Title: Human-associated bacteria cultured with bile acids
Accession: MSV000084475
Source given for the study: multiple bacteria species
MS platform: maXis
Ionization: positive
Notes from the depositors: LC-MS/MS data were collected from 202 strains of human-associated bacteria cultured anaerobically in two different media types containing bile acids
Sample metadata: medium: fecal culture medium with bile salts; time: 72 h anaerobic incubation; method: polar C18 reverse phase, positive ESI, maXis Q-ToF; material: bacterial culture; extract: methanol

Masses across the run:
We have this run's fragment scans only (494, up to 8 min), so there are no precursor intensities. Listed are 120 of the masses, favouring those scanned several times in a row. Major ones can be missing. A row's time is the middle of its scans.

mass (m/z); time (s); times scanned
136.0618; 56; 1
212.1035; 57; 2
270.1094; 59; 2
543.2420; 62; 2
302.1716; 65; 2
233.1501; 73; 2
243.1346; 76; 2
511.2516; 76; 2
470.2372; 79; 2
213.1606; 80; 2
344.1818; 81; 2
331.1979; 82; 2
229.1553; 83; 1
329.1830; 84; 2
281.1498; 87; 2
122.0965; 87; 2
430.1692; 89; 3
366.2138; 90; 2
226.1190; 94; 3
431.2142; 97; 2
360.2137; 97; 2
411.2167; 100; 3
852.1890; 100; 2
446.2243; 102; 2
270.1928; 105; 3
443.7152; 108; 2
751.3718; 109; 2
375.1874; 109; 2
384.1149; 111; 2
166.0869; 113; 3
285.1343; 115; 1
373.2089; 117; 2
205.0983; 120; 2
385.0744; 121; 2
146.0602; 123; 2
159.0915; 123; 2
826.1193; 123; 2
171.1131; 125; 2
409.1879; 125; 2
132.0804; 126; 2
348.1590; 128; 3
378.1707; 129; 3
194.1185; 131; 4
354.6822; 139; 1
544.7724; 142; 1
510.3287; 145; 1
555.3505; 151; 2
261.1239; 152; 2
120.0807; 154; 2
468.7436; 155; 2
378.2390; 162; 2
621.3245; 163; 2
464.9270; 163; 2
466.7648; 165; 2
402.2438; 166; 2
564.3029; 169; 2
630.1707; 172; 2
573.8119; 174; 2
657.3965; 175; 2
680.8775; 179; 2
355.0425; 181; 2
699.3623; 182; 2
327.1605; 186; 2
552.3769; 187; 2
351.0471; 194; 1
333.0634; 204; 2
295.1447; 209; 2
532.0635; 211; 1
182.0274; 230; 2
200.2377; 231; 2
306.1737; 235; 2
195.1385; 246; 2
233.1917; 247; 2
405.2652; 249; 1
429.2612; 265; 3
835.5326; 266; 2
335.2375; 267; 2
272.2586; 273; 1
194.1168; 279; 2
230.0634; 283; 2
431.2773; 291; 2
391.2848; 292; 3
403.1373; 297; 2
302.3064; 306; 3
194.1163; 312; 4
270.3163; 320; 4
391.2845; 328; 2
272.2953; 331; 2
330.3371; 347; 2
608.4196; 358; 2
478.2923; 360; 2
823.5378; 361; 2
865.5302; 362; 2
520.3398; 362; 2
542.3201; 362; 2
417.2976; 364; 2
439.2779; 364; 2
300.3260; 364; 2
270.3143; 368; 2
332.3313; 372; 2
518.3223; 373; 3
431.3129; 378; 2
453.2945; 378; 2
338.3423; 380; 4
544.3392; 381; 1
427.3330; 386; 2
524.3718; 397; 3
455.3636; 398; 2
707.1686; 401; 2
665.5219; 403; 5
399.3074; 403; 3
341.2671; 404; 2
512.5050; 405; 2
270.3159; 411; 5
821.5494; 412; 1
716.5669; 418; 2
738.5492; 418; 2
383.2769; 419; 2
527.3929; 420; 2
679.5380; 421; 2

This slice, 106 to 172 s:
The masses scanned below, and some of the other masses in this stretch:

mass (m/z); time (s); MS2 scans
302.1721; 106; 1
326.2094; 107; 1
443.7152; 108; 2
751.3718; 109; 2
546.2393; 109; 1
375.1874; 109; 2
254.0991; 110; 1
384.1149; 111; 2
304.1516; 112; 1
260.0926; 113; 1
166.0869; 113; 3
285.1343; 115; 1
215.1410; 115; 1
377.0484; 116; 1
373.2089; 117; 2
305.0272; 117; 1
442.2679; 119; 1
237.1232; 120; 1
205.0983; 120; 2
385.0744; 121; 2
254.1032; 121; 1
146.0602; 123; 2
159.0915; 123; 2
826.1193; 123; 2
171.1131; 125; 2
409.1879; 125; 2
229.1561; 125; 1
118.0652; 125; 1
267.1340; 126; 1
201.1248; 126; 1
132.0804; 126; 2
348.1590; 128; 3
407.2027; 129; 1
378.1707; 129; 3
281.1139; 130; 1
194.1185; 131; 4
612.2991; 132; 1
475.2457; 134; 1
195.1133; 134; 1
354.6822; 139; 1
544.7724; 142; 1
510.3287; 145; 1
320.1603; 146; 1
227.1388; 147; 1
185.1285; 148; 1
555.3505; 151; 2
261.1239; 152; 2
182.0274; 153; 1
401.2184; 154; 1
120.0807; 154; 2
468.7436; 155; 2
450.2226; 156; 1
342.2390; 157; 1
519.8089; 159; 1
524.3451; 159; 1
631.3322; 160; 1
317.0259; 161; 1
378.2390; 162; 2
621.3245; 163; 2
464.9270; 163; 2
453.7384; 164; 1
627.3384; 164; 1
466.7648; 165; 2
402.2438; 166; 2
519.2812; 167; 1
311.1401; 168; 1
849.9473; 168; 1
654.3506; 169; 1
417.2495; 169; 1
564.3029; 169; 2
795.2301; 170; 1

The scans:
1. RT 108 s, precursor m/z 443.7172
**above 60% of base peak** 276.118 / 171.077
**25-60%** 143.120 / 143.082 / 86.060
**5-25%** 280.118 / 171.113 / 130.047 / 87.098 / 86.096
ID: By mass alone: 86.096 C5H12N+, 86.060 C4H8NO+. Commonly read as 86.096 (leucine or isoleucine immonium), though other structures fit.

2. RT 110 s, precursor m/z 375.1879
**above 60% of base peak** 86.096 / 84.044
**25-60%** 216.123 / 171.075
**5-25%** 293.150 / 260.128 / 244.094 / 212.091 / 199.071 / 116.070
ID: Likely formula C15H26N4O7 ([M+H]+, ion C15H27N4O7+). A better scan would help confirm this.
Fragment ions: 84.044 C4H6NO+ | 86.096 C5H12N+ | 116.070 C5H10NO2+ | 171.075 C7H11N2O3+ | 199.071 C8H11N2O4+ | 212.091 C10H14NO4+ | 216.123 C10H18NO4+ | 260.128 C13H16N4O2+•

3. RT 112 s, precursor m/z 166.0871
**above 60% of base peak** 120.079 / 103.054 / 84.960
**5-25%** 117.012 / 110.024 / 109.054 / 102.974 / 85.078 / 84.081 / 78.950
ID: Tentative composition C9H12NO2+. A better scan would help confirm this.

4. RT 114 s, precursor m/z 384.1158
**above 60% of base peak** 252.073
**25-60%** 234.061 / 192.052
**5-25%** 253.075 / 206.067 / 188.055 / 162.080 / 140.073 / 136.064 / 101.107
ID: Tentatively S-N6-succinyladenosine, O=C(O)CC(Nc1ncnc2c1ncn2C1OC(CO)C(O)C1O)C(=O)O (C14H17N5O8, [M+H]+).
Fragment ions: 101.107 C5H13N2+ | 188.055 C7H10NO5+ | 192.052 C7H6N5O2+ | 252.073 C9H10N5O4+
Possible structures for C14H17N5O8 [M+H]+ (probability): S-N6-succinyladenosine, O=C(O)CC(Nc1ncnc2c1ncn2C1OC(CO)C(O)C1O)C(=O)O, p=0.58 | none of these, p=0.42

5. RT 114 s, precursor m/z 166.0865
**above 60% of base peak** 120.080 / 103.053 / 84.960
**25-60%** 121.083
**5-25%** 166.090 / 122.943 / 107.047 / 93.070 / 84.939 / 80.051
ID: Likely Phenylalanine, NC(Cc1ccccc1)C(=O)O (C9H11NO2, [M+H]+). A better scan would help confirm this.
Fragment ions: 93.070 C7H9+ (piece *Cc1ccccc1) | 103.053 C8H7+ (loss of CH5NO2) | 120.080 C8H10N+ phenylalanine immonium
Possible structures for C9H11NO2 [M+H]+ (probability): Phenylalanine, NC(Cc1ccccc1)C(=O)O, p=0.74 | none of these, p=0.26

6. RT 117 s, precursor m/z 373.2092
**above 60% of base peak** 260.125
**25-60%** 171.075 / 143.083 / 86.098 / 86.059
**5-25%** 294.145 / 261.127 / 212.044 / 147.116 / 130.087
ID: Tentative composition C16H29N4O6+. A better scan would help confirm this.
Fragment ions: 86.059 C4H8NO+ | 147.116 C11H15+ | 171.075 C7H11N2O3+ | 260.125 C10H18N3O5+ | 294.145 C14H20N3O4+

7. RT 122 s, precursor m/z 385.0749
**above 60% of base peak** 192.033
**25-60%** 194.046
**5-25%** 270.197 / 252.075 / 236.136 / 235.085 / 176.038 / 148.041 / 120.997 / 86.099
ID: Unassigned.

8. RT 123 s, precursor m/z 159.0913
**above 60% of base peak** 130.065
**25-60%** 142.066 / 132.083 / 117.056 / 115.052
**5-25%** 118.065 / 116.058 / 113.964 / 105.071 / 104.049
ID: Ion formula C10H11N2+; adduct and structure open. A better scan would help confirm this.

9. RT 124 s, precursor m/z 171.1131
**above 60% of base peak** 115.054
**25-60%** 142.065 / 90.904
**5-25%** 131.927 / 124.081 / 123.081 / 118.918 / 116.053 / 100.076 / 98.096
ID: Tentative composition C8H15N2O2+. Much of the strong signal is not assigned to this ion.

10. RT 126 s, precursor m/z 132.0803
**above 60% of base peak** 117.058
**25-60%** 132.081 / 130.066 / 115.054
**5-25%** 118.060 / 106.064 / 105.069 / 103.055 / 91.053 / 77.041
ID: Ion formula C9H10N+; adduct and structure open. A better scan would help confirm this.

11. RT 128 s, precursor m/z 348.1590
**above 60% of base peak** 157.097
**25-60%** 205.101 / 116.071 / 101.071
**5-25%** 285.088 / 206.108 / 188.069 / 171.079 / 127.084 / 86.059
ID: Tentative composition C14H26N3O5S+. A better scan would help confirm this.
Fragment ions: 101.071 C4H9N2O+ | 116.071 C5H10NO2+ | 157.097 C7H13N2O2+ | 171.079 C12H11O+ | 205.101 C8H17N2O2S+
Possible structures for C14H25N3O5S [M+H]+ (probability): Thr-Met-Pro, CSCCC(NC(=O)C(N)C(C)O)C(=O)N1CCCC1C(=O)O, p=0.13 | CCN(C(=O)C(=O)N1CCN(CCO)CC1)C1CCS(=O)(=O)C1, p=0.03 | none of these, p=0.84

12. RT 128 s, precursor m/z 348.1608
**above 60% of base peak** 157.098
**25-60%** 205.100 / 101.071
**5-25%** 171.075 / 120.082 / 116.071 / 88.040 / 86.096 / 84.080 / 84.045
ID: Tentative composition C14H26N3O5S+. A better scan would help confirm this.
Fragment ions: 84.045 C4H6NO+ | 86.096 C5H12N+ | 88.040 C3H6NO2+ | 101.071 C4H9N2O+ | 116.071 C5H10NO2+ | 120.082 C8H10N+ | 205.100 C8H17N2O2S+
Possible structures for C14H25N3O5S [M+H]+ (probability): Thr-Met-Pro, CSCCC(NC(=O)C(N)C(C)O)C(=O)N1CCCC1C(=O)O, p=0.13 | CCN(C(=O)C(=O)N1CCN(CCO)CC1)C1CCS(=O)(=O)C1, p=0.03 | none of these, p=0.84

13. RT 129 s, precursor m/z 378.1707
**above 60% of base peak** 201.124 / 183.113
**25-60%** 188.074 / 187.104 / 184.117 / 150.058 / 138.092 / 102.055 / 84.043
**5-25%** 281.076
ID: Tentative composition C15H28N3O6S+.
Fragment ions: 102.055 C4H8NO2+ | 138.092 C8H12NO+ | 150.058 C5H12NO2S+ | 183.113 C9H15N2O2+ | 188.074 C8H14NO2S+ | 201.124 C9H17N2O3+
Possible structures for C15H27N3O6S [M+H]+ (probability): Glu-Val-Met, CSCCC(NC(=O)C(NC(=O)C(N)CCC(=O)O)C(C)C)C(=O)O, p=0.19 | none of these, p=0.81

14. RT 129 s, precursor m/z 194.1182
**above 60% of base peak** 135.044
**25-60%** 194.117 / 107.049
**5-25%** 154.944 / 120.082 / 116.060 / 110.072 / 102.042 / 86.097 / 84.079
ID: Likely formula C11H15NO2 ([M+H]+, ion C11H16NO2+).
Fragment ions: 86.097 C5H12N+ | 107.049 C7H7O+ (loss of C4H9NO) | 120.082 C8H10N+ (loss of C3H6O2) | 135.044 C8H7O2+ (loss of C3H9N) | 194.117 C11H16NO2+ precursor

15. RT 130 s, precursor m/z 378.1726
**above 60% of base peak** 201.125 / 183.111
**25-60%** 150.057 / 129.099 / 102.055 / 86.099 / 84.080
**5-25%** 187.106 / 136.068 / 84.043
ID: By mass alone: 102.055 C4H8NO2+, 84.080 C5H10N+. Commonly read as 84.080 (lysine or pipecolate immonium), though other structures fit.

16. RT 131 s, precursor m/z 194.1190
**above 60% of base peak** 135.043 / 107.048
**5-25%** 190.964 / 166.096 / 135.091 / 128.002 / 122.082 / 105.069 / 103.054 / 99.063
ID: No confident match or formula.

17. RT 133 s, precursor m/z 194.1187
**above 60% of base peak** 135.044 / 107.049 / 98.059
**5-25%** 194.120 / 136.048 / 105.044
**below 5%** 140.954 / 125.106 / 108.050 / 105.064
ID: Ion formula C11H16NO2+; adduct and structure open. A better scan would help confirm this.
Fragment ions: 107.049 C7H7O+ (loss of C4H9NO) | 135.044 C8H7O2+ (loss of C3H9N)

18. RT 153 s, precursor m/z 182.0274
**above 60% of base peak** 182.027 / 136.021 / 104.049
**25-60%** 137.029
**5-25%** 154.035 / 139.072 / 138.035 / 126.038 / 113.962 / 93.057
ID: Likely formula C8H7NO2S ([M+H]+, ion C8H8NO2S+).
Fragment ions: 93.057 C6H7N+• | 104.049 C7H6N+ (loss of CH2O2S) | 126.038 C6H8NS+ (loss of C2O2) | 136.021 C7H6NS+ (loss of CH2O2) | 137.029 C7H7NS+• | 182.027 C8H8NO2S+ precursor

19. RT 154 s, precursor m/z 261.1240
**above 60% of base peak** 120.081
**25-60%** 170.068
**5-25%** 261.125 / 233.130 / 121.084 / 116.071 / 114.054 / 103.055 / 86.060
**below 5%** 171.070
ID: Tentatively cyclo(Phe-4-Hyp), O=C1C(Cc2ccccc2)N=C(O)C2CC(O)CN12 (C14H16N2O3, [M+H]+).
Fragment ions: 86.060 C4H8NO+ | 114.054 C5H8NO2+ | 116.071 C5H10NO2+ | 120.081 C8H10N+ | 170.068 C7H10N2O3+• | 261.125 C14H17N2O3+ precursor
Possible structures for C14H16N2O3 [M+H]+ (probability): cyclo(Phe-4-Hyp), O=C1C(Cc2ccccc2)N=C(O)C2CC(O)CN12, p=0.70 | cyclo(-L-Phe-D-6-Hyp), O=C1C(Cc2ccccc2)N=C(O)C2(O)CCCN12, p=0.10 | none of these, p=0.20

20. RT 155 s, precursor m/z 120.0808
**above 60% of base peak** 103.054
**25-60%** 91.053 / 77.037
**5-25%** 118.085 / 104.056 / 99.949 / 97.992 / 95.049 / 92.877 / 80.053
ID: Ion formula C8H10N+; adduct and structure open. A better scan would help confirm this.
Fragment ions: 91.053 C7H7+ (loss of CH3N) | 103.054 C8H7+ (loss of NH3)

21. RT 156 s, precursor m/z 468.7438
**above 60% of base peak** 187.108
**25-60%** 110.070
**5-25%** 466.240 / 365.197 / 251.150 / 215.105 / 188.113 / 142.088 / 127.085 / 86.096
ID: By mass alone: 86.096 C5H12N+. Commonly read as 86.096 (leucine or isoleucine immonium), though other structures fit.

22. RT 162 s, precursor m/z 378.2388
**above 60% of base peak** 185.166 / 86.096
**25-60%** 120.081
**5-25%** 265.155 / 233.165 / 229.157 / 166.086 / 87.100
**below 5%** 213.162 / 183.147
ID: [M+H]+ of C20H31N3O4; a weak lead is Ile-Val-Phe, CCC(C)C(N)C(=O)NC(C(=O)NC(Cc1ccccc1)C(=O)O)C(C)C or something close to it.
Fragment ions: 86.096 C5H12N+ | 120.081 C8H10N+ | 166.086 C9H12NO2+ | 185.166 C10H21N2O+ | 229.157 C14H19N3+• | 233.165 C14H21N2O+ | 265.155 C14H21N2O3+
Possible structures for C20H31N3O4 [M+H]+ (probability): Ile-Val-Phe, CCC(C)C(N)C(=O)NC(C(=O)NC(Cc1ccccc1)C(=O)O)C(C)C, p=0.13 | Leu-Val-Phe, CC(C)CC(N)C(=O)NC(C(=O)NC(Cc1ccccc1)C(=O)O)C(C)C, p=0.10 | Val-Leu-Phe, CC(C)CC(NC(=O)C(N)C(C)C)C(=O)NC(Cc1ccccc1)C(=O)O, p=0.07 | Val-Ile-Phe, CCC(C)C(NC(=O)C(N)C(C)C)C(=O)NC(Cc1ccccc1)C(=O)O, p=0.06 | none of these, p=0.64

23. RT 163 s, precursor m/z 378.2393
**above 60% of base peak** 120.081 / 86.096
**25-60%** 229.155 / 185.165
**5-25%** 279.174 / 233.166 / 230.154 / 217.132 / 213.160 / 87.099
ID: [M+H]+ of C20H31N3O4; a weak lead is Phe-Leu-Val, CC(C)CC(NC(=O)C(N)Cc1ccccc1)C(=O)NC(C(=O)O)C(C)C or something close to it.
Fragment ions: 86.096 C5H12N+ | 120.081 C8H10N+ | 185.165 C10H21N2O+ | 213.160 C11H21N2O2+ | 217.132 C13H17N2O+ | 229.155 C11H21N2O3+ | 230.154 C15H20NO+

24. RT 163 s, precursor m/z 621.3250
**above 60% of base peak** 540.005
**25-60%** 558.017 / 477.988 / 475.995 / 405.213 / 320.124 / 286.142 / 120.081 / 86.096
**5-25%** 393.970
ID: Likely formula C29H44N6O9 ([M+H]+, ion C29H45N6O9+). Much of the strong signal is not assigned to this ion.

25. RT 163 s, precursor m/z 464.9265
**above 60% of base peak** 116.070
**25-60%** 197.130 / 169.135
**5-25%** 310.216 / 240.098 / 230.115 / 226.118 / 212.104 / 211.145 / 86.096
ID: By mass alone: 116.070 C5H10NO2+, 86.096 C5H12N+. Commonly read as 86.096 (leucine or isoleucine immonium), though other structures fit.

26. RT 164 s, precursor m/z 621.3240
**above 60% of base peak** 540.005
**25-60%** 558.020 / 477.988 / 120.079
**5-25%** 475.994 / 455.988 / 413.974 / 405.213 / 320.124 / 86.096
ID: Likely formula C29H44N6O9 ([M+H]+, ion C29H45N6O9+). Much of the strong signal is not assigned to this ion.

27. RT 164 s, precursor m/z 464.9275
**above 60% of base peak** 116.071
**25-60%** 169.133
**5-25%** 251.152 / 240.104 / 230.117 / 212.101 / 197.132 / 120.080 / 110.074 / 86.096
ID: By mass alone: 120.080 C8H10N+, 116.071 C5H10NO2+, 86.096 C5H12N+. Commonly read as 120.080 (phenylalanine immonium), 86.096 (leucine or isoleucine immonium), though other structures fit.

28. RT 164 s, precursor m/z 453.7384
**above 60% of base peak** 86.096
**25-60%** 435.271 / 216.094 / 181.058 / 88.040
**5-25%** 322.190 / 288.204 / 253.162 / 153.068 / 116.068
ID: By mass alone: 88.040 C3H6NO2+, 86.096 C5H12N+. Commonly read as 86.096 (leucine or isoleucine immonium), though other structures fit.

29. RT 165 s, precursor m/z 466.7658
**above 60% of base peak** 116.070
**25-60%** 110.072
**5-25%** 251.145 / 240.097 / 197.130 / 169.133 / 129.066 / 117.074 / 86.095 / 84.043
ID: By mass alone: 129.066 C5H9N2O2+, 116.070 C5H10NO2+.

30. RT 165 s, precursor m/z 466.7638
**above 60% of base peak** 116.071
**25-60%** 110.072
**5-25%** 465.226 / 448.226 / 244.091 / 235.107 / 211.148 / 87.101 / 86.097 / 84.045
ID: By mass alone: 116.071 C5H10NO2+, 86.097 C5H12N+, 84.045 C4H6NO+.

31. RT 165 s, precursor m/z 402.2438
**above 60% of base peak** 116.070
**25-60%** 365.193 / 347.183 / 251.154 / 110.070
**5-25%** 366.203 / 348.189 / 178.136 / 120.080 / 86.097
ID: Tentative composition C19H36N3O4S+. A better scan would help confirm this.
Fragment ions: 86.097 C5H12N+ | 116.070 C5H10NO2+ | 120.080 C8H10N+ | 178.136 C7H20N3S+ | 251.154 C17H19N2+
Possible structures for C19H35N3O4S [M+H]+ (probability): N-Acetylleucyl-leucyl-methioninal, CSCCC(C=O)NC(=O)C(CC(C)C)NC(=O)C(CC(C)C)NC(C)=O, p=0.29 | none of these, p=0.71

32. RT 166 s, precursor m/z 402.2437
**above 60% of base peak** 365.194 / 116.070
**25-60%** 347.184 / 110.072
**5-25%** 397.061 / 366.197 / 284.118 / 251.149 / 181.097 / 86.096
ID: Tentative composition C19H36N3O4S+. A better scan would help confirm this.

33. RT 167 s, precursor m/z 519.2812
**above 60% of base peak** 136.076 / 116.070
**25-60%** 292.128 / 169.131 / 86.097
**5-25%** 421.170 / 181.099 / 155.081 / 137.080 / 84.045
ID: Tentative composition C26H39N4O7+.
Fragment ions: 86.097 C5H12N+ | 116.070 C5H10NO2+ | 136.076 C8H10NO+ | 155.081 C7H11N2O2+ | 292.128 C14H18N3O4+ | 421.170 C19H25N4O7+ (loss of C7H14)

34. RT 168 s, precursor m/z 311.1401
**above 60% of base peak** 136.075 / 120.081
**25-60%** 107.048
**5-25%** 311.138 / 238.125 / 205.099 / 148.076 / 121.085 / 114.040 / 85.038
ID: Tentative composition C18H19N2O3+.
Fragment ions: 120.081 C8H10N+ | 136.075 C8H10NO+ | 148.076 C9H10NO+ | 311.138 C18H19N2O3+ precursor
Possible structures for C18H18N2O3 [M+H]+ (probability): cyclo(L-Tyr-Phe), O=C1NC(Cc2ccc(O)cc2)C(=O)NC1Cc1ccccc1, p=0.15 | none of these, p=0.85

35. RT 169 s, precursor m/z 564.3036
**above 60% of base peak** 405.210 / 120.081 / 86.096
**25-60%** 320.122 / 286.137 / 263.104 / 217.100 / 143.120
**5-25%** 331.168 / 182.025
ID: Tentative composition C27H42N5O8+.
Fragment ions: 86.096 C5H12N+ | 120.081 C8H10N+ | 217.100 C17H13+ | 263.104 C13H15N2O4+ | 320.122 C15H18N3O5+ | 405.210 C17H31N3O8+•

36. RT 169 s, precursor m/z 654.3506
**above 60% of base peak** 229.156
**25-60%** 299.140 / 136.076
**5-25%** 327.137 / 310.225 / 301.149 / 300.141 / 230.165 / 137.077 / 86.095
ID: Tentative composition C34H48N5O8+.
Fragment ions: 136.076 C8H10NO+ | 229.156 C11H21N2O3+ | 230.165 C14H20N3+ | 299.140 C17H19N2O3+ | 301.149 C12H21N4O5+ | 327.137 C23H19O2+
Possible structures for C34H47N5O8 [M+H]+ (probability): CC(C)CC(NC(=O)C1CCCN1C(=O)C(NC(=O)C(Cc1ccc(O)cc1)NC(=O)C(N)Cc1ccc(O)cc1)C(C)C)C(=O)O, p=0.32 | none of these, p=0.68

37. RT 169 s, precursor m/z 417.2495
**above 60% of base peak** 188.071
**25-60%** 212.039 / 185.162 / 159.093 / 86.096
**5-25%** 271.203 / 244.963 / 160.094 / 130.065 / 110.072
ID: Likely formula C22H32N4O4 ([M+H]+, ion C22H33N4O4+).

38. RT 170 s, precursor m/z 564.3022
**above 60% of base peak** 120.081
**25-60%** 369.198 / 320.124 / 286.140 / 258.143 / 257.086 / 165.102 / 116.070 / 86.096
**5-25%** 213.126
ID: Likely formula C27H41N5O8 ([M+H]+, ion C27H42N5O8+). A better scan would help confirm this.
Fragment ions: 86.096 C5H12N+ | 116.070 C5H10NO2+ | 120.081 C8H10N+ | 165.102 C9H13N2O+ | 213.126 C13H15N3+• | 286.140 C12H20N3O5+ | 320.124 C15H18N3O5+ | 369.198 C13H29N4O8+

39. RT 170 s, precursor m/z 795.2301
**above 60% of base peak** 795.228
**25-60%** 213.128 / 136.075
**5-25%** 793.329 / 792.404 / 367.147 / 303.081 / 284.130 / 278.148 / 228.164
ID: Tentative composition C34H44NaO20+. A better scan would help confirm this.

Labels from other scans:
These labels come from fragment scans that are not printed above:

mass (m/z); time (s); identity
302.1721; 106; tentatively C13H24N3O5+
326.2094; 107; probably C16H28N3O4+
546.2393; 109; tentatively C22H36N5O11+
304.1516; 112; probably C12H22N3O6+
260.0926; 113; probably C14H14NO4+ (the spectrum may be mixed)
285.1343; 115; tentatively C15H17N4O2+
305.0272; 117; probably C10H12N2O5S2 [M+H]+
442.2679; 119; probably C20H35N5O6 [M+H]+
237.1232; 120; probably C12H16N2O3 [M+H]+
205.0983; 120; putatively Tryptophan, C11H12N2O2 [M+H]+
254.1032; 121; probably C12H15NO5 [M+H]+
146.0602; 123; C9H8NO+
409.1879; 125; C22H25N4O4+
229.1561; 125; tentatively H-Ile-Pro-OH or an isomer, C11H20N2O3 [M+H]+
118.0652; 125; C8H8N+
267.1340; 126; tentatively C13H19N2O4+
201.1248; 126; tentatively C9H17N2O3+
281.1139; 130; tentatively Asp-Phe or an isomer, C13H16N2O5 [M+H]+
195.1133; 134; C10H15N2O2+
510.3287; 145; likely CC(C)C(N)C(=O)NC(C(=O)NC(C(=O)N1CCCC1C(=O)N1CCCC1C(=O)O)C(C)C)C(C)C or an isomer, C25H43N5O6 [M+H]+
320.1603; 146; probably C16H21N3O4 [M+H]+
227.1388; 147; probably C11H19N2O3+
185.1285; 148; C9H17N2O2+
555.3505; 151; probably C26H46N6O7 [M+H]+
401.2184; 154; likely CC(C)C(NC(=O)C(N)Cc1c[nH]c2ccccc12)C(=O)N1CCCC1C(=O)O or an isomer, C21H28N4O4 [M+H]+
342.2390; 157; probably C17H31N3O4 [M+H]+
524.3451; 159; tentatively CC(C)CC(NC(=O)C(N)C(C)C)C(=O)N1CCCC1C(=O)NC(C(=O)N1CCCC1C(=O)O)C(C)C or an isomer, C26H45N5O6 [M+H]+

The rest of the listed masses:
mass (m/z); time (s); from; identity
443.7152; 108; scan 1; unknown
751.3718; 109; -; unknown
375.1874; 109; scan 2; probably C15H26N4O7 [M+H]+
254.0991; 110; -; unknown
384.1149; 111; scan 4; tentatively S-N6-succinyladenosine, C14H17N5O8 [M+H]+
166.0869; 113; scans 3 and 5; likely Phenylalanine, C9H11NO2 [M+H]+
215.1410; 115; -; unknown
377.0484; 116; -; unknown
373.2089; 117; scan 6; tentatively C16H29N4O6+
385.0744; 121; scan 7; unknown
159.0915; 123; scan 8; probably C10H11N2+
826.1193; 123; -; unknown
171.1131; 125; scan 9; tentatively C8H15N2O2+ (the spectrum may be mixed)
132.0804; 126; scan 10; probably C9H10N+
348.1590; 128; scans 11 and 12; tentatively C14H26N3O5S+
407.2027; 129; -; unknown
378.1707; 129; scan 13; tentatively C15H28N3O6S+
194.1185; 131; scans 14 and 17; probably C11H15NO2 [M+H]+
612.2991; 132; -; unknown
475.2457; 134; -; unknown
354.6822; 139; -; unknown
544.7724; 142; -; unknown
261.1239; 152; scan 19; tentatively cyclo(Phe-4-Hyp), C14H16N2O3 [M+H]+
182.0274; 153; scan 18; probably C8H7NO2S [M+H]+
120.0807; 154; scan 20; probably C8H10N+
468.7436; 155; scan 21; unknown
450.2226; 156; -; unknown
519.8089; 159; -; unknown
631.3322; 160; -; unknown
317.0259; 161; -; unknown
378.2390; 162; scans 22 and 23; tentatively Ile-Val-Phe or an isomer, C20H31N3O4 [M+H]+
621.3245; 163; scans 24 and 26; probably C29H44N6O9 [M+H]+ (the spectrum may be mixed)
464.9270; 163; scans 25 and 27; unknown
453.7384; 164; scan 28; unknown
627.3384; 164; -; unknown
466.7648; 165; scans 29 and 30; unknown
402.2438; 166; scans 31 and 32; tentatively C19H36N3O4S+
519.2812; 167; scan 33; tentatively C26H39N4O7+
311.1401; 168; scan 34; tentatively C18H19N2O3+
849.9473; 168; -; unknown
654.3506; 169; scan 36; tentatively C34H48N5O8+
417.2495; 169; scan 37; probably C22H32N4O4 [M+H]+
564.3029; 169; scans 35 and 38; probably C27H41N5O8 [M+H]+
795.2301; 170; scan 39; tentatively C34H44NaO20+